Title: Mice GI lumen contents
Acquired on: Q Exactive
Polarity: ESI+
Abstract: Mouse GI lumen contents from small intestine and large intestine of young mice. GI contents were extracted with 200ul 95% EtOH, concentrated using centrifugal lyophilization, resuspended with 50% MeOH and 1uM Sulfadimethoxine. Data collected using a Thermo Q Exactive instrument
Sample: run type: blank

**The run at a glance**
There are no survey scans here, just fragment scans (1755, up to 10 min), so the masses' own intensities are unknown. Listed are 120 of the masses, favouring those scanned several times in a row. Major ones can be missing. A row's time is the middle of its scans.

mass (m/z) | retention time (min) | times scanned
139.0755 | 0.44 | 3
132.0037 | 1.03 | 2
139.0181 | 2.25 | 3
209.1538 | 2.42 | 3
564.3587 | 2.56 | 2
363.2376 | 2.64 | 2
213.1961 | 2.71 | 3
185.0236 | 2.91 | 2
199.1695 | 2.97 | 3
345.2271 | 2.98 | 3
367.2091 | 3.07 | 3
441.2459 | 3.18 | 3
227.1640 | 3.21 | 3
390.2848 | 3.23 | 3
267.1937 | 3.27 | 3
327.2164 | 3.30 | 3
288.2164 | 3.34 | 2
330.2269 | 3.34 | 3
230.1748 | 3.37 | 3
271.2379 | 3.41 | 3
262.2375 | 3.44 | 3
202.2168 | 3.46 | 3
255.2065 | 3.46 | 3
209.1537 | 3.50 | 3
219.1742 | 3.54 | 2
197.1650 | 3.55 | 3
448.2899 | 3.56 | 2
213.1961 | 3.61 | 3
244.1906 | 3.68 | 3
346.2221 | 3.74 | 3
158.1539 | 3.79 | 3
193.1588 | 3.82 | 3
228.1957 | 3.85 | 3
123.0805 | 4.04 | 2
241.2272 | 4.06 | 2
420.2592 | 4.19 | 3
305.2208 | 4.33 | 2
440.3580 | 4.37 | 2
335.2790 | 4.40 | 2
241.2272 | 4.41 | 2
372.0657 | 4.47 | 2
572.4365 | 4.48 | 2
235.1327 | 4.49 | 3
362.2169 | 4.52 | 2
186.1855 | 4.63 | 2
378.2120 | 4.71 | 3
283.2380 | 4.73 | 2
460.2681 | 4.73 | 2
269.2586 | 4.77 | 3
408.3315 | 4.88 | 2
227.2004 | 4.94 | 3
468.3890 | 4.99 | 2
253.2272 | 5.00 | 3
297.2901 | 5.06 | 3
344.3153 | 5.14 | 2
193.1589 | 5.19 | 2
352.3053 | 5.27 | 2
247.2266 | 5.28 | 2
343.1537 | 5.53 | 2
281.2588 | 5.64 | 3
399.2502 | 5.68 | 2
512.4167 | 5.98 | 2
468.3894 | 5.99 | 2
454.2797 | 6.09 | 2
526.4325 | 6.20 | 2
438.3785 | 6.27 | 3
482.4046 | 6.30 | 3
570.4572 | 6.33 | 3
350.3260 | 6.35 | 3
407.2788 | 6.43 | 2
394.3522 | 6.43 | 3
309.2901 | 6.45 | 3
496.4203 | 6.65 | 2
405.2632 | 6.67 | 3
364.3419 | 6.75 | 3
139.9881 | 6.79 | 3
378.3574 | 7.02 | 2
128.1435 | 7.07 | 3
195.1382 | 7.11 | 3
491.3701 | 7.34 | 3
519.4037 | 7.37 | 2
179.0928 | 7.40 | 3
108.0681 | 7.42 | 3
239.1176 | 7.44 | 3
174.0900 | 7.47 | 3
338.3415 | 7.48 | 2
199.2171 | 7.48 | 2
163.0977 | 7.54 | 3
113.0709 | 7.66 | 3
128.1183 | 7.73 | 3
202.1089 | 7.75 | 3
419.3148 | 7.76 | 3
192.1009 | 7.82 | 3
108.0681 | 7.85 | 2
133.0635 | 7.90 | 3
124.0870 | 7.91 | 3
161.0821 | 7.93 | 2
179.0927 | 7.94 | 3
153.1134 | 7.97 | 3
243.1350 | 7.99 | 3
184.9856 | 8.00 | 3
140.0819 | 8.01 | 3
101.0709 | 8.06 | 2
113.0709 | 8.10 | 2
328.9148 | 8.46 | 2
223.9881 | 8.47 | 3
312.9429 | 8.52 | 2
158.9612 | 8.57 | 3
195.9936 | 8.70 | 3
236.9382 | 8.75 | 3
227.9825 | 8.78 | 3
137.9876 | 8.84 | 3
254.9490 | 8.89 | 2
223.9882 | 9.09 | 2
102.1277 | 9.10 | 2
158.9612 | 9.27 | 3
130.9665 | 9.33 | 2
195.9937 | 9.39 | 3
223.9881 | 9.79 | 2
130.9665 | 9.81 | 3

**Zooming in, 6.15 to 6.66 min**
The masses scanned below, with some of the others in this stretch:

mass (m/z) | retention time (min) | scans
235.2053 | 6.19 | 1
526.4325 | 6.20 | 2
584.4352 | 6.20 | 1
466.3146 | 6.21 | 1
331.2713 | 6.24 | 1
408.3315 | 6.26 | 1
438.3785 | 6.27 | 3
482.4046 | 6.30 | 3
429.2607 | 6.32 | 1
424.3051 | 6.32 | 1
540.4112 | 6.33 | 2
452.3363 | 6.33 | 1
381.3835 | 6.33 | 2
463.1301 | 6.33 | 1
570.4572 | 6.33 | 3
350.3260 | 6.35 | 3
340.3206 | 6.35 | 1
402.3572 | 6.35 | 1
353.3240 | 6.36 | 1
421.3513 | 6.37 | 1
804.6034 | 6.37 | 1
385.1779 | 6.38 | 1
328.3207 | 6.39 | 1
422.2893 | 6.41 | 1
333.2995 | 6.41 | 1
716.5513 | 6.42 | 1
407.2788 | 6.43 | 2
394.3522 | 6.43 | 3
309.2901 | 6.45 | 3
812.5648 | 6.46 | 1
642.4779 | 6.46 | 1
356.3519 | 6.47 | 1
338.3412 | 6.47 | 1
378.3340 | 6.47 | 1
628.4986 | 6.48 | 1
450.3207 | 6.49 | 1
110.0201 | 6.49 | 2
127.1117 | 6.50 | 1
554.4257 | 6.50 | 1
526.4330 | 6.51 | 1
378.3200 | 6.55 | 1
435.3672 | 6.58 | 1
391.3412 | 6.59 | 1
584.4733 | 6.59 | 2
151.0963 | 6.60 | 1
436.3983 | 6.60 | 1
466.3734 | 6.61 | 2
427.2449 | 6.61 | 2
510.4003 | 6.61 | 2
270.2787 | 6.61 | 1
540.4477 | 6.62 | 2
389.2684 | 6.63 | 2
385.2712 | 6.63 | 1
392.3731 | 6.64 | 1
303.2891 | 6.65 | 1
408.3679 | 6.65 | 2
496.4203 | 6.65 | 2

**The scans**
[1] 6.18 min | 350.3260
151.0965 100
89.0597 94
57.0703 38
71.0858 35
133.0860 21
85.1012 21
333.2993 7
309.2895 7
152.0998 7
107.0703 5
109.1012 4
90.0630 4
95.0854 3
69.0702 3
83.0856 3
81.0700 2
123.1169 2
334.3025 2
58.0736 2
[M+NH4]+ of C19H40O4; a weak lead is 2-[2-(2-tridecoxyethoxy)ethoxy]ethanol, CCCCCCCCCCCCCOCCOCCOCCO or something close to it. Estimated probability 0.59.
Assigned peaks:
  m/z 57.0703 C4H9+
  m/z 71.0858 C5H11+
  m/z 85.1012 C6H13+
  m/z 107.0703 C4H11O3+
  m/z 109.1012 C8H13+
  m/z 151.0965 C6H15O4+
  m/z 333.2993 C19H41O4+ (NH3 lost)

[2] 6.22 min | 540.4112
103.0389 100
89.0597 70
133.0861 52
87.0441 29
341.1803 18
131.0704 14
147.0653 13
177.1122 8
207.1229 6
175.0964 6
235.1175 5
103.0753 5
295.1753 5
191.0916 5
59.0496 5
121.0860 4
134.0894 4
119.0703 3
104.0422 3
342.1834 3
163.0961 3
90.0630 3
Ion C27H58NO9+, likely [M+NH4]+ of C27H54O9; structure open. Estimated probability 0.95.
Candidates for C27H54O9 [M+NH4]+, with the chance of each:
  0.13 CCCCCCCCCCCCCOCCOCCOCCOCCOCCOCCOCC(=O)O
  0.87 not listed
Assigned peaks:
  m/z 59.0496 C3H7O+
  m/z 87.0441 C4H7O2+
  m/z 89.0597 C4H9O2+
  m/z 103.0389 C4H7O3+
  m/z 103.0753 C5H11O2+
  m/z 131.0704 C6H11O3+
  m/z 133.0861 C6H13O3+
  m/z 147.0653 C6H11O4+
  m/z 175.0964 C8H15O4+
  m/z 177.1122 C8H17O4+
  m/z 191.0916 C8H15O5+
  m/z 207.1229 C9H19O5+
  m/z 235.1175 C10H19O6+
  m/z 295.1753 C13H27O7+
  m/z 341.1803 C14H29O9+

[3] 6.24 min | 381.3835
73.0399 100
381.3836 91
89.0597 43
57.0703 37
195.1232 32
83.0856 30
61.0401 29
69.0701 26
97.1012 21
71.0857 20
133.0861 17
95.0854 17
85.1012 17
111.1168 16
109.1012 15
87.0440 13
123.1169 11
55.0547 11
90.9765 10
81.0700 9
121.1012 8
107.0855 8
Small ions: 133.0861 C6H13O3+, 111.1168 C8H15+, 109.1012 C8H13+, 107.0855 C8H11+, 97.1012 C7H13+, 95.0854 C7H11+, 89.0597 C4H9O2+, 87.0440 C4H7O2+, 85.1012 C6H13+, 83.0856 C6H11+, 81.0700 C6H9+, 73.0399 C2H5N2O+, 71.0857 C5H11+, 69.0701 C5H9+, 57.0703 C4H9+, 55.0547 C4H7+. Often a marker: 133.0861 (polyethylene glycol unit), 89.0597 (polyethylene glycol unit); isomers are possible.

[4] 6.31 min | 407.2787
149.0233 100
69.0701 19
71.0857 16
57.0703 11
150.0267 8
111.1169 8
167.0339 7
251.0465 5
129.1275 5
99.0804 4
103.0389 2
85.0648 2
Ion C24H39O5+, likely [M+H]+ of C24H38O5; structure open. Estimated probability 0.97. Likely class: Benzene and substituted derivatives.
Assigned peaks:
  m/z 57.0703 C4H9+
  m/z 69.0701 C5H9+
  m/z 71.0857 C5H11+
  m/z 99.0804 C6H11O+
  m/z 111.1169 C8H15+
  m/z 129.1275 C8H17O+
  m/z 149.0233 C8H5O3+
  m/z 167.0339 C8H7O4+

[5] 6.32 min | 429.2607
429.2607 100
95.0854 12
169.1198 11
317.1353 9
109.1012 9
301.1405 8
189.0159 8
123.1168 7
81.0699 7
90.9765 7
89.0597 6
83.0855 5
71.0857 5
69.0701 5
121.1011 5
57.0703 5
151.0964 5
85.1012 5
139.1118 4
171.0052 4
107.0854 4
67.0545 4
Ion C21H42KO6+, likely [M+K]+ of C21H42O6; structure open. Another ion of the same compound would help confirm this. Estimated probability 0.80.
Assigned peaks:
  m/z 57.0703 C4H9+
  m/z 67.0545 C5H7+
  m/z 69.0701 C5H9+
  m/z 71.0857 C5H11+
  m/z 81.0699 C6H9+
  m/z 83.0855 C6H11+
  m/z 85.1012 C6H13+
  m/z 95.0854 C7H11+
  m/z 107.0854 C8H11+
  m/z 109.1012 C8H13+
  m/z 139.1118 C9H15O+
  m/z 151.0964 C6H15O4+
  m/z 171.0052 C5H8KO4+
  m/z 189.0159 C5H10KO5+
  m/z 301.1405 C13H26KO5+
  m/z 317.1353 C13H26KO6+
  m/z 429.2607 precursor

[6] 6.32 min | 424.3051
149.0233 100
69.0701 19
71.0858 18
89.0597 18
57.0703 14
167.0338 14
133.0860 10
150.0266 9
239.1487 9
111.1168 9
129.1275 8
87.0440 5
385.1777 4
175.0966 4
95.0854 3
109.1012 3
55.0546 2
Ion C24H42NO5+, likely [M+NH4]+ of C24H38O5; structure open. Estimated probability 0.97. Likely class: Benzene and substituted derivatives.
Assigned peaks:
  m/z 57.0703 C4H9+
  m/z 69.0701 C5H9+
  m/z 71.0858 C5H11+
  m/z 87.0440 C4H7O2+
  m/z 111.1168 C8H15+
  m/z 129.1275 C8H17O+
  m/z 149.0233 C8H5O3+
  m/z 167.0338 C8H7O4+

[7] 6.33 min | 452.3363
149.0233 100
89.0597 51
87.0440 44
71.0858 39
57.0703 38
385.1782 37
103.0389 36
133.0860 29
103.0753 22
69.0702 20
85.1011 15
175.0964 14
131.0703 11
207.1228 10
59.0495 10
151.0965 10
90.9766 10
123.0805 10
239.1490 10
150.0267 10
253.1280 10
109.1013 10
Small ions: 151.0965 C6H15O4+, 133.0860 C6H13O3+, 131.0703 C6H11O3+, 123.0805 C8H11O+, 109.1013 C8H13+, 103.0753 C5H11O2+, 103.0389 C4H7O3+, 89.0597 C4H9O2+, 87.0440 C4H7O2+, 85.1011 C6H13+, 71.0858 C5H11+, 69.0702 C5H9+, 59.0495 C3H7O+, 57.0703 C4H9+. Often a marker: 133.0860 (polyethylene glycol unit), 89.0597 (polyethylene glycol unit); isomers are possible.

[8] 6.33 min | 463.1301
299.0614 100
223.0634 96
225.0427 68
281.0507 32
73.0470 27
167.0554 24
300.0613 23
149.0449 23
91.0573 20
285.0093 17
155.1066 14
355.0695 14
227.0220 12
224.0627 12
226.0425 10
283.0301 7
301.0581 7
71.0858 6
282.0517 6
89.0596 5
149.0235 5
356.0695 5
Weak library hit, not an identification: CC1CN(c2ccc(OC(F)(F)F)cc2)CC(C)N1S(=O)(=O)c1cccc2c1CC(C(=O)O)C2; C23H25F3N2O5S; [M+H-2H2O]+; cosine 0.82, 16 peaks. Small ions: 155.1066 C9H15O2+, 149.0449 C5H9O5+, 71.0858 C5H11+.

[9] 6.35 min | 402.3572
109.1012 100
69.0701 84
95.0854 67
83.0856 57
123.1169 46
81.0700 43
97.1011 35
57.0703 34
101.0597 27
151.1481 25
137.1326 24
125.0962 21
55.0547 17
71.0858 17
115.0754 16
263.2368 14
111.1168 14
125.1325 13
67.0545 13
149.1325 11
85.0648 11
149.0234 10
Ion C23H48NO4+, likely [M+NH4]+ of C23H44O4; structure open. Estimated probability 0.85.
Assigned peaks:
  m/z 55.0547 C4H7+
  m/z 57.0703 C4H9+
  m/z 67.0545 C5H7+
  m/z 69.0701 C5H9+
  m/z 71.0858 C5H11+
  m/z 81.0700 C6H9+
  m/z 83.0856 C6H11+
  m/z 85.0648 C5H9O+
  m/z 95.0854 C7H11+
  m/z 97.1011 C7H13+
  m/z 101.0597 C5H9O2+
  m/z 109.1012 C8H13+
  m/z 111.1168 C8H15+
  m/z 115.0754 C6H11O2+
  m/z 125.0962 C8H13O+
  m/z 125.1325 C9H17+
  m/z 137.1326 C10H17+
  m/z 149.1325 C11H17+
  m/z 151.1481 C11H19+

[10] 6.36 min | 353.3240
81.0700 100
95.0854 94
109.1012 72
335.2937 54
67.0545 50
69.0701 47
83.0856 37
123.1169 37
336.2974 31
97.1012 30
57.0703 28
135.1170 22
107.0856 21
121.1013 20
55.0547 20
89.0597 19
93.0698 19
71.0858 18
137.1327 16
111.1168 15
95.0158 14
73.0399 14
Mass differences fit NH3 to 336.2974. Small ions: 137.1327 C10H17+, 135.1170 C10H15+, 111.1168 C8H15+, 109.1012 C8H13+, 107.0856 C8H11+, 97.1012 C7H13+, 95.0854 C7H11+, 93.0698 C7H9+, 89.0597 C4H9O2+, 83.0856 C6H11+, 81.0700 C6H9+, 73.0399 C2H5N2O+, 71.0858 C5H11+, 69.0701 C5H9+, 67.0545 C5H7+, 57.0703 C4H9+, 55.0547 C4H7+. Often a marker: 89.0597 (polyethylene glycol unit); isomers are possible.

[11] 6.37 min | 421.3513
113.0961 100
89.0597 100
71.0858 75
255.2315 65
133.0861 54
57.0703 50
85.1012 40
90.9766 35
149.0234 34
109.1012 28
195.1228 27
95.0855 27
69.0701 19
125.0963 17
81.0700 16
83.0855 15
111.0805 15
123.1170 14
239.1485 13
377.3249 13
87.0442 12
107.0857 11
Ion C23H49O6+, likely [M+H]+ of C23H48O6; structure open. This scan alone may not settle the call. Estimated probability 0.73.
Candidates for C23H48O6 [M+H]+, with the chance of each:
  0.22 2-[2-[2-[2-(2-tridecoxyethoxy)ethoxy]ethoxy]ethoxy]ethanol, CCCCCCCCCCCCCOCCOCCOCCOCCOCCO
  0.78 not listed
Assigned peaks:
  m/z 57.0703 C4H9+
  m/z 69.0701 C5H9+
  m/z 71.0858 C5H11+
  m/z 81.0700 C6H9+
  m/z 83.0855 C6H11+
  m/z 85.1012 C6H13+
  m/z 87.0442 C4H7O2+
  m/z 95.0855 C7H11+
  m/z 107.0857 C8H11+
  m/z 109.1012 C8H13+
  m/z 111.0805 C7H11O+
  m/z 113.0961 C7H13O+
  m/z 125.0963 C8H13O+
  m/z 195.1228 C8H19O5+
  m/z 239.1485 C10H23O6+
  m/z 377.3249 C21H45O5+ (C2H4O lost)

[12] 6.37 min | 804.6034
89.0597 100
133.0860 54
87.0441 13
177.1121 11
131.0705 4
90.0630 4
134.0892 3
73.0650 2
Tentative composition C40H86NO14+. Estimated probability 0.50.
Candidates for C40H82O14 [M+NH4]+, with the chance of each:
  0.42 CCCCCCCCCCCCCCOCCOCCOCCOCCOCCOCCOCCOCCOCCOCCOCCOCCOCCO
  0.58 not listed
Assigned peaks:
  m/z 87.0441 C4H7O2+
  m/z 89.0597 C4H9O2+
  m/z 133.0860 C6H13O3+
  m/z 177.1121 C8H17O4+

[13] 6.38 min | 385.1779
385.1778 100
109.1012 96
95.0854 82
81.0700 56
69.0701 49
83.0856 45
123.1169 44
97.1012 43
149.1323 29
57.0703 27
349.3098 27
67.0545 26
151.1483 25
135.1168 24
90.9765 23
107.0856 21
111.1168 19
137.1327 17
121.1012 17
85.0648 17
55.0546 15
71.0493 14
Tentative composition C21H30KO4+. Estimated probability 0.74.
Assigned peaks:
  m/z 55.0546 C4H7+
  m/z 57.0703 C4H9+
  m/z 67.0545 C5H7+
  m/z 69.0701 C5H9+
  m/z 71.0493 C4H7O+
  m/z 81.0700 C6H9+
  m/z 83.0856 C6H11+
  m/z 85.0648 C5H9O+
  m/z 95.0854 C7H11+
  m/z 97.1012 C7H13+
  m/z 107.0856 C8H11+
  m/z 109.1012 C8H13+
  m/z 111.1168 C8H15+
  m/z 135.1168 C10H15+
  m/z 137.1327 C10H17+
  m/z 149.1323 C11H17+
  m/z 151.1483 C11H19+
  m/z 385.1778 precursor

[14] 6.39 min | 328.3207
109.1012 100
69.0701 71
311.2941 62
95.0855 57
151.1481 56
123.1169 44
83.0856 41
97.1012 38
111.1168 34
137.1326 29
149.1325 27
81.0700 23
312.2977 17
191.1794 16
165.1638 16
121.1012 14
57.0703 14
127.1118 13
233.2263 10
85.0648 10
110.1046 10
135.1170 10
Ion C20H42NO2+, likely [M+NH4]+ of C20H38O2; structure open. Estimated probability 0.96.
Assigned peaks:
  m/z 57.0703 C4H9+
  m/z 69.0701 C5H9+
  m/z 81.0700 C6H9+
  m/z 83.0856 C6H11+
  m/z 85.0648 C5H9O+
  m/z 95.0855 C7H11+
  m/z 97.1012 C7H13+
  m/z 109.1012 C8H13+
  m/z 111.1168 C8H15+
  m/z 127.1118 C8H15O+
  m/z 135.1170 C10H15+
  m/z 137.1326 C10H17+
  m/z 149.1325 C11H17+
  m/z 151.1481 C11H19+
  m/z 165.1638 C12H21+
  m/z 233.2263 C17H29+
  m/z 311.2941 C20H39O2+ (NH3 lost)

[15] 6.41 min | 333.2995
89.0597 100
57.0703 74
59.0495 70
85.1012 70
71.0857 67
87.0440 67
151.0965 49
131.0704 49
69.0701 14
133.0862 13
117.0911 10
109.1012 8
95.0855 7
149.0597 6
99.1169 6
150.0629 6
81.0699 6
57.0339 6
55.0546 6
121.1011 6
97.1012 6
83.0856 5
This mass peaks at the same time as that of scan 1, and together they fit one molecule, C19H40O4, as [M+NH4]+ there and [M+H]+ here. [M+H]+ of C19H40O4; a weak lead is 2-[2-(2-tridecoxyethoxy)ethoxy]ethanol, CCCCCCCCCCCCCOCCOCCOCCO or something close to it. Estimated probability 0.59. Likely class: Organooxygen compounds.
Assigned peaks:
  m/z 55.0546 C4H7+
  m/z 57.0339 C3H5O+
  m/z 57.0703 C4H9+
  m/z 59.0495 C3H7O+
  m/z 69.0701 C5H9+
  m/z 71.0857 C5H11+
  m/z 81.0699 C6H9+
  m/z 83.0856 C6H11+
  m/z 85.1012 C6H13+
  m/z 87.0440 C4H7O2+
  m/z 95.0855 C7H11+
  m/z 97.1012 C7H13+
  m/z 99.1169 C7H15+
  m/z 109.1012 C8H13+
  m/z 117.0911 C6H13O2+
  m/z 131.0704 C6H11O3+
  m/z 151.0965 C6H15O4+

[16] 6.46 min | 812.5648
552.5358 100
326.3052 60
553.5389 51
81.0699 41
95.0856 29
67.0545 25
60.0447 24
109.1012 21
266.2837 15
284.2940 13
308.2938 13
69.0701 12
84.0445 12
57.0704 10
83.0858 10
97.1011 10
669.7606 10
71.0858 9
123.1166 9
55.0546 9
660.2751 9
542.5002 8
Small ions: 109.1012 C8H13+, 97.1011 C7H13+, 95.0856 C7H11+, 84.0445 C4H6NO+, 83.0858 C6H11+, 81.0699 C6H9+, 71.0858 C5H11+, 69.0701 C5H9+, 67.0545 C5H7+, 60.0447 C2H6NO+, 57.0704 C4H9+, 55.0546 C4H7+.

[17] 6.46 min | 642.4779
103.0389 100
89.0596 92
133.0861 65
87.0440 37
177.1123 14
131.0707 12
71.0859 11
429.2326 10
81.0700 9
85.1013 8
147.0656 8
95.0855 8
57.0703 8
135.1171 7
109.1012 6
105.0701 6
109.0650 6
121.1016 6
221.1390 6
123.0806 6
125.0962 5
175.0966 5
[M+NH4]+ of C32H64O11; a weak lead is CCCCCCCCCCCCCCOCCOCCOCCOCCOCCOCCOCCOCCOCC(=O)O or something close to it. Estimated probability 0.57. Likely class: Carboxylic acids and derivatives.
Assigned peaks:
  m/z 57.0703 C4H9+
  m/z 71.0859 C5H11+
  m/z 81.0700 C6H9+
  m/z 85.1013 C6H13+
  m/z 87.0440 C4H7O2+
  m/z 89.0596 C4H9O2+
  m/z 95.0855 C7H11+
  m/z 103.0389 C4H7O3+
  m/z 105.0701 C8H9+
  m/z 109.0650 C7H9O+
  m/z 109.1012 C8H13+
  m/z 123.0806 C8H11O+
  m/z 125.0962 C8H13O+
  m/z 131.0707 C6H11O3+
  m/z 133.0861 C6H13O3+
  m/z 135.1171 C10H15+
  m/z 147.0656 C6H11O4+
  m/z 175.0966 C8H15O4+
  m/z 177.1123 C8H17O4+
  m/z 221.1390 C10H21O5+
  m/z 429.2326 C18H37O11+

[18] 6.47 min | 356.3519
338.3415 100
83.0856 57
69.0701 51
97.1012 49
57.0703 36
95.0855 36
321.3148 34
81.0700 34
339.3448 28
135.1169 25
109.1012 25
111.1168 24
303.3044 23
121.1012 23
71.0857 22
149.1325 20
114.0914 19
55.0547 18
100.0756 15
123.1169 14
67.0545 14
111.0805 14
Ion C22H46NO2+, likely [M+H]+ of C22H45NO2; structure open. Estimated probability 0.93.
Assigned peaks:
  m/z 55.0547 C4H7+
  m/z 57.0703 C4H9+
  m/z 67.0545 C5H7+
  m/z 69.0701 C5H9+
  m/z 71.0857 C5H11+
  m/z 81.0700 C6H9+
  m/z 83.0856 C6H11+
  m/z 95.0855 C7H11+
  m/z 97.1012 C7H13+
  m/z 100.0756 C5H10NO+
  m/z 109.1012 C8H13+
  m/z 111.0805 C7H11O+
  m/z 111.1168 C8H15+
  m/z 114.0914 C6H12NO+
  m/z 135.1169 C10H15+
  m/z 149.1325 C11H17+
  m/z 303.3044 C22H39+ (2 H2O + NH3 lost)
  m/z 321.3148 C22H41O+ (H2O + NH3 lost)
  m/z 338.3415 C22H44NO+ (H2O lost)

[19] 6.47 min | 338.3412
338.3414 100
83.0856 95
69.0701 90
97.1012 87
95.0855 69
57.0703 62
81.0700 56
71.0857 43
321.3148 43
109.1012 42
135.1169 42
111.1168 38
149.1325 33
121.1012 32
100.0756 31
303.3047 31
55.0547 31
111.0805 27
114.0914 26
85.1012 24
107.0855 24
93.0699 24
Elutes with scan 18, and together they fit one molecule, C22H45NO2, as [M+H]+ there and [M+H-H2O]+ here. So this ion is probably C22H44NO+.
Assigned peaks:
  m/z 55.0547 C4H7+
  m/z 57.0703 C4H9+
  m/z 69.0701 C5H9+
  m/z 71.0857 C5H11+
  m/z 81.0700 C6H9+
  m/z 83.0856 C6H11+
  m/z 85.1012 C6H13+
  m/z 93.0699 C7H9+
  m/z 95.0855 C7H11+
  m/z 97.1012 C7H13+
  m/z 100.0756 C5H10NO+
  m/z 107.0855 C8H11+
  m/z 109.1012 C8H13+
  m/z 111.0805 C7H11O+
  m/z 111.1168 C8H15+
  m/z 114.0914 C6H12NO+
  m/z 135.1169 C10H15+
  m/z 149.1325 C11H17+
  m/z 303.3047 C22H39+ (H2O + NH3 lost)
  m/z 321.3148 C22H41O+ (NH3 lost)
  m/z 338.3414 precursor

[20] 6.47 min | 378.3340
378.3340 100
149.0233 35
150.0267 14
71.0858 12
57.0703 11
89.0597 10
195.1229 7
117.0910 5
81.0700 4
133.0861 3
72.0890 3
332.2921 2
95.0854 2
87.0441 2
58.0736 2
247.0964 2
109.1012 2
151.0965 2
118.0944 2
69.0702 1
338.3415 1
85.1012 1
Comes out with scan 18, and the two masses fit one molecule, C22H45NO2, as [M+H]+ there and [M+Na]+ here. So this ion is probably C22H45NNaO2+.
Assigned peaks:
  m/z 57.0703 C4H9+
  m/z 69.0702 C5H9+
  m/z 71.0858 C5H11+
  m/z 81.0700 C6H9+
  m/z 85.1012 C6H13+
  m/z 87.0441 C4H7O2+
  m/z 95.0854 C7H11+
  m/z 109.1012 C8H13+
  m/z 117.0910 C6H13O2+
  m/z 332.2921 C20H39NNaO+ (C2H6O lost)
  m/z 338.3415 C22H44NO+ (HNaO lost)
  m/z 378.3340 precursor

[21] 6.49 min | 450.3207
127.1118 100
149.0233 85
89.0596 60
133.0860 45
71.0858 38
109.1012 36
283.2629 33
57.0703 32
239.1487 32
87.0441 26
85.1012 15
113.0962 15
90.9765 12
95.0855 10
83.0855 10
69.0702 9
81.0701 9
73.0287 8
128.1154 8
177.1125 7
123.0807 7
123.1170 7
Composition C26H44NO5+; not identified further. Estimated probability 0.95. Likely class: Benzene and substituted derivatives.
Assigned peaks:
  m/z 57.0703 C4H9+
  m/z 69.0702 C5H9+
  m/z 71.0858 C5H11+
  m/z 73.0287 C3H5O2+
  m/z 81.0701 C6H9+
  m/z 83.0855 C6H11+
  m/z 85.1012 C6H13+
  m/z 87.0441 C4H7O2+
  m/z 95.0855 C7H11+
  m/z 109.1012 C8H13+
  m/z 113.0962 C7H13O+
  m/z 123.0807 C8H11O+
  m/z 127.1118 C8H15O+
  m/z 149.0233 C8H5O3+
  m/z 283.2629 C18H35O2+

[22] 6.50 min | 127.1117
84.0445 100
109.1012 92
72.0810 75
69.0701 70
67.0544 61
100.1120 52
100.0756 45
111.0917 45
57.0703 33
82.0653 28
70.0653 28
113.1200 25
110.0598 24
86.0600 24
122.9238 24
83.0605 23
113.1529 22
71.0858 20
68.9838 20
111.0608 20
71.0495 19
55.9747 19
Mass differences fit H2O to 109.1012, C4H8 to 71.0495. Small ions: 111.0917 C6H11N2+, 109.1012 C8H13+, 83.0605 C4H7N2+, 82.0653 C5H8N+, 72.0810 C4H10N+, 71.0858 C5H11+, 71.0495 C4H7O+, 70.0653 C4H8N+, 69.0701 C5H9+, 67.0544 C5H7+, 57.0703 C4H9+. Often a marker: 70.0653 (proline immonium); isomers are possible.

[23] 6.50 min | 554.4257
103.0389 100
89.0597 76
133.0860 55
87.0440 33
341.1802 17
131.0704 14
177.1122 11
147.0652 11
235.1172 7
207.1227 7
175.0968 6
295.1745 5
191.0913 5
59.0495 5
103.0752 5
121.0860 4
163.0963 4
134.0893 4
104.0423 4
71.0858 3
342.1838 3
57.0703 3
Ion C28H60NO9+, likely [M+NH4]+ of C28H56O9; structure open. Estimated probability 0.94. Likely class: Carboxylic acids and derivatives.
Assigned peaks:
  m/z 59.0495 C3H7O+
  m/z 87.0440 C4H7O2+
  m/z 89.0597 C4H9O2+
  m/z 103.0389 C4H7O3+
  m/z 103.0752 C5H11O2+
  m/z 131.0704 C6H11O3+
  m/z 133.0860 C6H13O3+
  m/z 147.0652 C6H11O4+
  m/z 175.0968 C8H15O4+
  m/z 177.1122 C8H17O4+
  m/z 191.0913 C8H15O5+
  m/z 207.1227 C9H19O5+
  m/z 235.1172 C10H19O6+
  m/z 295.1745 C13H27O7+
  m/z 341.1802 C14H29O9+

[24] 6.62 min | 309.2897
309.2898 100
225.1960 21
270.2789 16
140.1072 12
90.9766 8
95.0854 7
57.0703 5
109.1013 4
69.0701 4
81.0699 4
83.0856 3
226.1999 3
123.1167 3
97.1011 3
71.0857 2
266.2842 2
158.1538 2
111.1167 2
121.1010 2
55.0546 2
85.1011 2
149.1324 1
Ranked ion formulas (unconfirmed): C19H37N2O+, score 0.58. If right, neutral C19H36N2O, [M+H]+. Assuming C19H37N2O+: assigned ions: 270.2789 C17H36NO+, 266.2842 C18H36N+, 225.1960 C13H25N2O+, 158.1538 C9H20NO+, 149.1324 C11H17+, 140.1072 C8H14NO+, 111.1167 C8H15+, 109.1013 C8H13+, 97.1011 C7H13+, 95.0854 C7H11+, 85.1011 C6H13+, 83.0856 C6H11+, 81.0699 C6H9+, 71.0857 C5H11+, 69.0701 C5H9+, 57.0703 C4H9+, 55.0546 C4H7+. Mass differences fit HNCO to 266.2842.

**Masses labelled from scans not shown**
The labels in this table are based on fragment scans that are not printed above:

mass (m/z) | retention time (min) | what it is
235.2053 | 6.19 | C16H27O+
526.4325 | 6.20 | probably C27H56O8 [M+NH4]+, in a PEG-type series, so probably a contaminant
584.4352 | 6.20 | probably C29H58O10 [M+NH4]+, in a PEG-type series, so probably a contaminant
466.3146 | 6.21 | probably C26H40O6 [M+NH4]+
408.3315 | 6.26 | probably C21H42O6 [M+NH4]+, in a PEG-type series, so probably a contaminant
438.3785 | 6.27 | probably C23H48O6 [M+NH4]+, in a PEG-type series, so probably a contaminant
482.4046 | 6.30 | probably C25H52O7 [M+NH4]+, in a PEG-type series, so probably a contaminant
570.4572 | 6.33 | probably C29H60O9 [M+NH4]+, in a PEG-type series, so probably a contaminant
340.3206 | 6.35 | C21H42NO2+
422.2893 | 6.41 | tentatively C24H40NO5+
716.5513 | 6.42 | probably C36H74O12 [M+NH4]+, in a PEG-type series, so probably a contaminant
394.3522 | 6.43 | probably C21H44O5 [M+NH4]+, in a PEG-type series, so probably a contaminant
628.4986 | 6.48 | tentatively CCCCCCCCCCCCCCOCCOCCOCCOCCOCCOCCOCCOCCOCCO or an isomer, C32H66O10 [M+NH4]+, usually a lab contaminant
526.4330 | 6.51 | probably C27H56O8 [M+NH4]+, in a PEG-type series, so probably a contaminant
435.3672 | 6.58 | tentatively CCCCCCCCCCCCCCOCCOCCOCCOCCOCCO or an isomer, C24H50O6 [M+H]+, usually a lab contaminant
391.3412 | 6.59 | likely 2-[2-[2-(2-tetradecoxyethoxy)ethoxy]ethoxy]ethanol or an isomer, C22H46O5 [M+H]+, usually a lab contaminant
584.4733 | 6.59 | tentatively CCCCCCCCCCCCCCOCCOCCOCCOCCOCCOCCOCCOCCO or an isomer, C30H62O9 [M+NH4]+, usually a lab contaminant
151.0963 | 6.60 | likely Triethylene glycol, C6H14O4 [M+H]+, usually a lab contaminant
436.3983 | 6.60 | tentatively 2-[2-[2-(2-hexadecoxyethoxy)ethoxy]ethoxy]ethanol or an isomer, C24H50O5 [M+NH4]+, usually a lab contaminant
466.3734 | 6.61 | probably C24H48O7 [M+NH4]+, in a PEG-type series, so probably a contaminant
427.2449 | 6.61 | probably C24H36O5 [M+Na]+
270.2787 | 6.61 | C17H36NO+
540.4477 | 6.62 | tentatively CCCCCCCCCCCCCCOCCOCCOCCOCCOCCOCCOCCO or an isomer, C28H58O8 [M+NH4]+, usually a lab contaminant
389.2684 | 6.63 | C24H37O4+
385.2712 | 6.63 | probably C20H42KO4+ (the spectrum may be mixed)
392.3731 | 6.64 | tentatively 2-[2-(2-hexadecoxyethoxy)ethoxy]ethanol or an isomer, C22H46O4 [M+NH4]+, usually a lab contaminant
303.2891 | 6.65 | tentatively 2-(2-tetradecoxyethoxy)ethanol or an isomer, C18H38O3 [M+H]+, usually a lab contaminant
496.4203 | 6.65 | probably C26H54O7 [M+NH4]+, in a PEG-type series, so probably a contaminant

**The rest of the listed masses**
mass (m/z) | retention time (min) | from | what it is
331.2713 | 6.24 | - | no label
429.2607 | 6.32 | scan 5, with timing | probably C21H42O6 [M+K]+, though it may just be [M+Na]+ of the molecule that gives 424.3051 (C24H38O5)
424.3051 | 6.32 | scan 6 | probably C24H38O5 [M+NH4]+
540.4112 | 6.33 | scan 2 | probably C27H54O9 [M+NH4]+, in a PEG-type series, so probably a contaminant
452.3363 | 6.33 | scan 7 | no label
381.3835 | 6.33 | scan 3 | no label
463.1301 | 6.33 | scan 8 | no label
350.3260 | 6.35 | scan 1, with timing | probably [M+NH4]+ of the molecule that gives 333.2995 (tentatively 2-[2-(2-tridecoxyethoxy)ethoxy]ethanol or an isomer), usually a lab contaminant
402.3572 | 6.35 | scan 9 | probably C23H44O4 [M+NH4]+
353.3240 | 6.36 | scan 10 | no label
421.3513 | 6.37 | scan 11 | probably C23H48O6 [M+H]+
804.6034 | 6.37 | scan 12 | tentatively C40H86NO14+, in a PEG-type series, so probably a contaminant
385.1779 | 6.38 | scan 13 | tentatively C21H30KO4+
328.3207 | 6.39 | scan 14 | probably C20H38O2 [M+NH4]+
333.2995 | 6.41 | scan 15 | tentatively 2-[2-(2-tridecoxyethoxy)ethoxy]ethanol or an isomer, C19H40O4 [M+H]+, usually a lab contaminant
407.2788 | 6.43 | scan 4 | probably C24H38O5 [M+H]+
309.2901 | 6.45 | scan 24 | no label
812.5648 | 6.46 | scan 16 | no label
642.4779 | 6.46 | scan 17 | tentatively CCCCCCCCCCCCCCOCCOCCOCCOCCOCCOCCOCCOCCOCC(=O)O or an isomer, C32H64O11 [M+NH4]+, usually a lab contaminant
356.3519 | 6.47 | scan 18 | probably C22H45NO2 [M+H]+
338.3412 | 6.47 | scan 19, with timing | probably [M+H-H2O]+ of the molecule that gives 356.3519 (C22H45NO2)
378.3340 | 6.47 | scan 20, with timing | probably [M+Na]+ of the molecule that gives 356.3519 (C22H45NO2)
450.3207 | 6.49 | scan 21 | C26H44NO5+
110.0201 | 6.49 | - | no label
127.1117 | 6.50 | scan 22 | no label
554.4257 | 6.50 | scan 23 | probably C28H56O9 [M+NH4]+, in a PEG-type series, so probably a contaminant
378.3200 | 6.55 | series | likely a PEG-type polymer or detergent, one of a series with steps of C2H4O
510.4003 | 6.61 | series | likely a PEG-type polymer or detergent, one of a series with steps of C2H4O
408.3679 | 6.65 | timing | probably [M+NH4]+ of the molecule that gives 391.3412 (C22H46O5), usually a lab contaminant

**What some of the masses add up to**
- At 6.41 min, 2 masses probably come from one molecule, tentatively 2-[2-(2-tridecoxyethoxy)ethoxy]ethanol or an isomer (C19H40O4), usually a lab contaminant: 333.2995 [M+H]+ and 350.3260 [M+NH4]+.
- At 6.47 min, 3 masses probably come from one molecule, C22H45NO2: 356.3519 [M+H]+, 378.3340 [M+Na]+ and 338.3412 [M+H-H2O]+.
- At 6.59 min, 2 masses probably come from one molecule, likely 2-[2-[2-(2-tetradecoxyethoxy)ethoxy]ethoxy]ethanol or an isomer (C22H46O5), usually a lab contaminant: 391.3412 [M+H]+ and 408.3679 [M+NH4]+.